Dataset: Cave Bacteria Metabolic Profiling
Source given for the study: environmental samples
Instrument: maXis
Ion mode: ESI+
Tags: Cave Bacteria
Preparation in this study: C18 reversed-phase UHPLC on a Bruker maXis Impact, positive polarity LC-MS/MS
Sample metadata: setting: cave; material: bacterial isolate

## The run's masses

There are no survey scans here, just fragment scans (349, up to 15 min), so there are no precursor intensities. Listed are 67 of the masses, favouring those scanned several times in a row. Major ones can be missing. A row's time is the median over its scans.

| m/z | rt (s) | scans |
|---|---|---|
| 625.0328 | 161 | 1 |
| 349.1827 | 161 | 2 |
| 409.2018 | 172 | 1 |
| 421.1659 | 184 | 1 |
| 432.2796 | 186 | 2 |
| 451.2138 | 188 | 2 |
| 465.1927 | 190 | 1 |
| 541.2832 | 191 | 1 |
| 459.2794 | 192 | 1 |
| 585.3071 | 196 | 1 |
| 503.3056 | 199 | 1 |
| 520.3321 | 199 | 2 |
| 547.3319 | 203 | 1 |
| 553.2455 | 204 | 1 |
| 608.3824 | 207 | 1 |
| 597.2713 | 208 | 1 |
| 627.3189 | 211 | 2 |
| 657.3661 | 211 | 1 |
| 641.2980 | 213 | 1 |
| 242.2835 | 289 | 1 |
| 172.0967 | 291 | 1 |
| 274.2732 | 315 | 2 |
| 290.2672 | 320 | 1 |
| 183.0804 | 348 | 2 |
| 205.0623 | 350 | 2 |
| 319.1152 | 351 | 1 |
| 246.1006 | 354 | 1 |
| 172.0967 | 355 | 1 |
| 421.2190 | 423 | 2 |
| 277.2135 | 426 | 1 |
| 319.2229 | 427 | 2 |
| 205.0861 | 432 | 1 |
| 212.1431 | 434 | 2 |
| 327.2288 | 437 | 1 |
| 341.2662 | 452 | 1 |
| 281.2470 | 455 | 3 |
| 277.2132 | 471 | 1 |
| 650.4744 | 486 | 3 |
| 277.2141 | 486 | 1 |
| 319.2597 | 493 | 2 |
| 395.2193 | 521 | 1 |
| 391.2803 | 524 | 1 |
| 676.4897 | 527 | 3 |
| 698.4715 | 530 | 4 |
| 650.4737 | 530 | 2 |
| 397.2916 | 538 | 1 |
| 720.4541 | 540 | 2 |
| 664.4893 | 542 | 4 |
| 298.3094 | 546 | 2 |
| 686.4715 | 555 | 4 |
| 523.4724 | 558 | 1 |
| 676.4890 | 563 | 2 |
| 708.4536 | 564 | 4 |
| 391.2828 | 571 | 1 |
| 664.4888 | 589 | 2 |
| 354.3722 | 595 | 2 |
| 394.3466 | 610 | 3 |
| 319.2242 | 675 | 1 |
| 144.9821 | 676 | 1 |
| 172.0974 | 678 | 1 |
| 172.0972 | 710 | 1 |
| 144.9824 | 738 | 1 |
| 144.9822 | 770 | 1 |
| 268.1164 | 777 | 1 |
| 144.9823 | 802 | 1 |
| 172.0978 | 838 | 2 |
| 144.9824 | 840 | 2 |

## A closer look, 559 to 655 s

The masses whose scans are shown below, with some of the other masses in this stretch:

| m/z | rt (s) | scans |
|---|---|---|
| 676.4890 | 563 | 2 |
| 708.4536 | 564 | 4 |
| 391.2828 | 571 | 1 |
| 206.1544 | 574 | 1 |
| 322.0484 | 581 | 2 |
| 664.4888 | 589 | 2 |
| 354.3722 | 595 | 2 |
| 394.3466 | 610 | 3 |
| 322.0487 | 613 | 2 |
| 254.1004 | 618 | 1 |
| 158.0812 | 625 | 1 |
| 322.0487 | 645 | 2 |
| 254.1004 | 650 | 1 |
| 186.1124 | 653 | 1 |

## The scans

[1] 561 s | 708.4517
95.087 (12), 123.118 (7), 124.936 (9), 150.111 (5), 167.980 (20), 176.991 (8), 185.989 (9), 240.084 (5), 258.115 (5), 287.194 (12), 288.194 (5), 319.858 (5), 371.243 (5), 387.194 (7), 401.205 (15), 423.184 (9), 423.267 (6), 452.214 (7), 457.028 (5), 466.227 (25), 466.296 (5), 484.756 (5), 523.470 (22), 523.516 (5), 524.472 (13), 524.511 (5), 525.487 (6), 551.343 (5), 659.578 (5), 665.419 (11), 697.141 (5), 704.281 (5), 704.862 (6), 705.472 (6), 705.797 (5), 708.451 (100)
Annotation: Low-mass fragments fit 150.111 C6H16NO3+, 123.118 C9H15+, 95.087 C7H11+.

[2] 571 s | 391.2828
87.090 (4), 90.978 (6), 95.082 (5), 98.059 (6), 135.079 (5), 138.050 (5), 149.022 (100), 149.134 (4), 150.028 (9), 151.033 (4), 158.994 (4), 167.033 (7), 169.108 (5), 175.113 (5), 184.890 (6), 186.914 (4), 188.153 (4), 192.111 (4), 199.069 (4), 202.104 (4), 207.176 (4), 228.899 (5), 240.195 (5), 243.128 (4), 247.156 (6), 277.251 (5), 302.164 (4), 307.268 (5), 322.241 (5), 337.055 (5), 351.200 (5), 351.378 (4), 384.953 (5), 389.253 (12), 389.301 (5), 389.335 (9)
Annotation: Tentatively Dioctyl Phthalate, CCCCCCCCOC(=O)c1ccccc1C(=O)OCCCCCCCC or a related isomer (C24H38O4, [M+H]+). Likely class: Benzene and substituted derivatives.
Fragment ions: 277.251: C19H33O+ (C5H6O3 lost); 207.176: C14H23O+ (C10H16O3 lost); 175.113: C12H15O+; 167.033: C8H7O4+; 149.134: C11H17+; 149.022: C8H5O3+; 135.079: C9H11O+

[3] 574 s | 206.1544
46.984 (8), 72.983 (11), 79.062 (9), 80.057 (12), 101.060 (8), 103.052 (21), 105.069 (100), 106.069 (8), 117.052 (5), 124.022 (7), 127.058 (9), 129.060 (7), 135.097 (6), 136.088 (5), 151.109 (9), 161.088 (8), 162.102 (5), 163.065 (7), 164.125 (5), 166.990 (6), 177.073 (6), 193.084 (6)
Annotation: Ion formula probably C13H20NO+.
Fragment ions: 105.069: C8H9+ (C5H11NO lost)

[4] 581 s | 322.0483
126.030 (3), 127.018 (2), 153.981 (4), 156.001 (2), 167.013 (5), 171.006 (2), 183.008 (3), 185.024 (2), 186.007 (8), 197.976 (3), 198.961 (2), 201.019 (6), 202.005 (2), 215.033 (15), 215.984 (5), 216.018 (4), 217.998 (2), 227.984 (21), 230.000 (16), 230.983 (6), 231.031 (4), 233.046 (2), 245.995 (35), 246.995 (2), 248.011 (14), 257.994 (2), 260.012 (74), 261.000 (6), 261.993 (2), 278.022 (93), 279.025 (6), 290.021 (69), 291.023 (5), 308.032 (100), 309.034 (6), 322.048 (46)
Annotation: Precursor loses CH4O to 290.021. Ranked ion formulas (unconfirmed): C13H12N3O5S+ 0.59. The first would be C13H11N3O5S as [M+H]+. If C13H12N3O5S+: peaks explained: 308.032 C12H10N3O5S+, 290.021 C12H8N3O4S+, 278.022 C11H8N3O4S+, 260.012 C11H6N3O3S+, 248.011 C10H6N3O3S+, 215.033 C12H7O4+.

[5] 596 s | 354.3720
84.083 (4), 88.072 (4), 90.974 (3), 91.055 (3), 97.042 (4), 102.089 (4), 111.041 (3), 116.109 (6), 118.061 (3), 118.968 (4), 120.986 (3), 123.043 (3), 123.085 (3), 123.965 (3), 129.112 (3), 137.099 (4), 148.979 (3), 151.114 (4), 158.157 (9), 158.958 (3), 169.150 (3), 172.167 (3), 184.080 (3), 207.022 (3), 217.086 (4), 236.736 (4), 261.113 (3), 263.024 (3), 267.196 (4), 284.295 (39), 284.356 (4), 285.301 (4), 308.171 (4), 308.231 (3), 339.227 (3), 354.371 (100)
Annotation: Ion C23H48NO+, likely [M+H]+ of C23H47NO; structure open.
Structure candidates for C23H47NO [M+H]+, most likely first: amylamine-C18:0, CCCCCCCCCCCCCCCCCC(=O)NCCCCC (0.08); N-(3-methylbutyl)octadecanamide, CCCCCCCCCCCCCCCCCC(=O)NCCC(C)C (0.06); N-undecyldodecanamide, CCCCCCCCCCCNC(=O)CCCCCCCCCCC (0.05); something else (0.81)
Fragment ions: 354.371: C23H48NO+ precursor; 284.295: C18H38NO+ (C5H10 lost); 116.109: C6H14NO+

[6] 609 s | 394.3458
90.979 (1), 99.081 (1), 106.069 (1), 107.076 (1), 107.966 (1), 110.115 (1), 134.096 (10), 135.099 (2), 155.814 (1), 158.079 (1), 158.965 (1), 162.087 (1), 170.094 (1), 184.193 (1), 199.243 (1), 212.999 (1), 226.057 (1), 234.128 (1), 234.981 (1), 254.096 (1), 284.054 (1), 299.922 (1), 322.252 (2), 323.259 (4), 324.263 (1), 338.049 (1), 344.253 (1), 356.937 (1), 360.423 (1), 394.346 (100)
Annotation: Tentatively DODPA, CC(C)(C)CC(C)(C)c1ccc(Nc2ccc(C(C)(C)CC(C)(C)C)cc2)cc1 or a related isomer (C28H43N, [M+H]+). This scan alone may not settle the call.
Structure candidates for C28H43N [M+H]+, most likely first: DODPA, CC(C)(C)CC(C)(C)c1ccc(Nc2ccc(C(C)(C)CC(C)(C)C)cc2)cc1 (0.30); CCCCCC(C)(C)c1ccc(Nc2ccc(C(C)(C)CCCCC)cc2)cc1 (0.03); something else (0.67)
Fragment ions: 394.346: C28H44N+ precursor; 322.252: C23H32N+ (C5H12 lost); 199.243: C14H31+ (C14H13N lost); 134.096: C9H12N+

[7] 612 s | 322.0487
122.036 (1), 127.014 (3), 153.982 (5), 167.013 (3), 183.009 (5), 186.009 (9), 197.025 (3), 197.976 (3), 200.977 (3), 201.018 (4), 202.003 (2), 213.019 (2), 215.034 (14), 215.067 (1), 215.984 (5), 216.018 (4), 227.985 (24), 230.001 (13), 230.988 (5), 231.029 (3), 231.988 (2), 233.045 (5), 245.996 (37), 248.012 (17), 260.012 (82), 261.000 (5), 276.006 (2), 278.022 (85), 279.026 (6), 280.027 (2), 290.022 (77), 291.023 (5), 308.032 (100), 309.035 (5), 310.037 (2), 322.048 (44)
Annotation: Precursor loses CH4O to 290.022. Ranked ion formulas (unconfirmed): C13H12N3O5S+ 0.62. The first would be C13H11N3O5S as [M+H]+. If C13H12N3O5S+: fragment formulas: 308.032 C12H10N3O5S+, 290.022 C12H8N3O4S+, 278.022 C11H8N3O4S+, 260.012 C11H6N3O3S+, 248.012 C10H6N3O3S+, 233.045 C12H9O5+, 215.034 C12H7O4+, 153.982 C2H4NO5S+.

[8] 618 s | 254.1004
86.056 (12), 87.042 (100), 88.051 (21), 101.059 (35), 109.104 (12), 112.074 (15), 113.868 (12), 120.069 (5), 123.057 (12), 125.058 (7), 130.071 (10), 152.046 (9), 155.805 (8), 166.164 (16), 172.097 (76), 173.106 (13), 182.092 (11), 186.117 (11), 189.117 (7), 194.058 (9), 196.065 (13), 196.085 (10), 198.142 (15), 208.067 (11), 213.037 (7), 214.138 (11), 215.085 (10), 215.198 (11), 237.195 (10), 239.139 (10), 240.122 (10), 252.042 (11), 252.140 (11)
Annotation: Ion formula probably C10H17NNaO5+. This scan alone may not settle the call.

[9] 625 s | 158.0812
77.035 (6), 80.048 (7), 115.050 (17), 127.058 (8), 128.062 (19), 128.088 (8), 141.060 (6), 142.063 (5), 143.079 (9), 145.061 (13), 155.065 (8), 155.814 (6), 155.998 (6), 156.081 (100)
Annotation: Ion formula probably C7H12NO3+. This scan alone may not settle the call. Much of the strong signal is not assigned to this ion.

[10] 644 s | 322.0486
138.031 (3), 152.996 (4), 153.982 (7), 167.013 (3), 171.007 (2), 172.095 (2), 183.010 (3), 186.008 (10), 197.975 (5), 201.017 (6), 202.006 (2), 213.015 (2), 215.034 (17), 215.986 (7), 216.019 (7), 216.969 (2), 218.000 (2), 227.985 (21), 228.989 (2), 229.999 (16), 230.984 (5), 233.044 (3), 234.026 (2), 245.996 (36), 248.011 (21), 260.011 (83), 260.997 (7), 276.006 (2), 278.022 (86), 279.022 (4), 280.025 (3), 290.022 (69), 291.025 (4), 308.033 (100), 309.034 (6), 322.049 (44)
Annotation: Precursor loses CH4O to 290.022. Ranked ion formulas (unconfirmed): C13H12N3O5S+ 0.62. The first would be C13H11N3O5S as [M+H]+. If C13H12N3O5S+: fragments: 308.033 C12H10N3O5S+, 290.022 C12H8N3O4S+, 278.022 C11H8N3O4S+, 260.011 C11H6N3O3S+, 248.011 C10H6N3O3S+, 215.034 C12H7O4+, 153.982 C2H4NO5S+.

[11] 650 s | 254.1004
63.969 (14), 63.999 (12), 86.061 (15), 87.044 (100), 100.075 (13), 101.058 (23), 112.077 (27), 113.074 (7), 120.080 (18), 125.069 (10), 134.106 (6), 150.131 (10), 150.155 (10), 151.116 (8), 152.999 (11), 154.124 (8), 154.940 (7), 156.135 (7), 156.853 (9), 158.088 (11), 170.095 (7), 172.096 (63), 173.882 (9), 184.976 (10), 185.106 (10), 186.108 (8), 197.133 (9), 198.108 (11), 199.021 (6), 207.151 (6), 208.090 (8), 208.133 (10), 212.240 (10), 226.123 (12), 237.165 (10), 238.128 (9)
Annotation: Ion C10H17NNaO5+, likely [M+Na]+ of C10H17NO5; structure open. Likely class: Carboxylic acids and derivatives. This scan alone may not settle the call.
Structure candidates for C10H17NO5 [M+Na]+, most likely first: 2-[acetyl(2-acetyloxyethyl)amino]ethyl acetate, CC(=O)OCCN(CCOC(C)=O)C(C)=O (0.37); something else (0.63)
Fragment ions: 198.108: C8H17NNaO3+ (C2O2 lost); 112.077: C6H10NO+ (C4H7NaO4 lost); 101.058: C5H9O2+ (C5H8NNaO3 lost); 100.075: C5H10NO+ (C5H7NaO4 lost); 87.044: C4H7O2+ (C6H10NNaO3 lost); 86.061: C4H8NO+ (C6H9NaO4 lost)

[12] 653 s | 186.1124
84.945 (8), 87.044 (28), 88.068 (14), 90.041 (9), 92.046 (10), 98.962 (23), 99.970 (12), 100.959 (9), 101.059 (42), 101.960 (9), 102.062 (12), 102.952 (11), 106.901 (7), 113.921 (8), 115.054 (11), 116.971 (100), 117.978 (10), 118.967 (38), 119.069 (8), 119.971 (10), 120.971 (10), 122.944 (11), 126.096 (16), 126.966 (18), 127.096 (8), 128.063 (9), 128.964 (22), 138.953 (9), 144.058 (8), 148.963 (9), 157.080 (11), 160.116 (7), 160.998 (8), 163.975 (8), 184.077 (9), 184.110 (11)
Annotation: Ion formula probably C9H16NO3+. The call may need more than this one scan. Much of the strong signal is not assigned to this ion.

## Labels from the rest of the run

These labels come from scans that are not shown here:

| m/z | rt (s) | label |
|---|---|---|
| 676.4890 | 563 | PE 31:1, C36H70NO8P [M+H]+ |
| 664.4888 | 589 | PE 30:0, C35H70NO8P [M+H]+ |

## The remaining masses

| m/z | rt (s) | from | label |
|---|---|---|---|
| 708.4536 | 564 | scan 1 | unknown |
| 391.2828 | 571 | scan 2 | tentatively Dioctyl Phthalate or an isomer, C24H38O4 [M+H]+, usually a lab contaminant |
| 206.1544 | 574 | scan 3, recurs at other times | tentatively C13H20NO+ (perhaps background, or a peak's tail) |
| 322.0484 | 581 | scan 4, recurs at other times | unknown (perhaps background, or a peak's tail) |
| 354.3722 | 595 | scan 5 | probably C23H47NO [M+H]+ |
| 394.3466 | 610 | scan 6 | tentatively DODPA or an isomer, C28H43N [M+H]+, usually a lab contaminant |
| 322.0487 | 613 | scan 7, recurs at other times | unknown (perhaps background, or a peak's tail) |
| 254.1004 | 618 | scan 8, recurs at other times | tentatively C10H17NNaO5+ (perhaps background, or a peak's tail) |
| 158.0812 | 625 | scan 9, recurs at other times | tentatively C7H12NO3+ (the spectrum may be mixed) (perhaps background, or a peak's tail) |
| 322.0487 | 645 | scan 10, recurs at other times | unknown (perhaps background, or a peak's tail) |
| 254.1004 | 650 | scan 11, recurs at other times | probably C10H17NO5 [M+Na]+ (perhaps background, or a peak's tail) |
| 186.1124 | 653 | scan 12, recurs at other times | tentatively C9H16NO3+ (the spectrum may be mixed) (perhaps background, or a peak's tail) |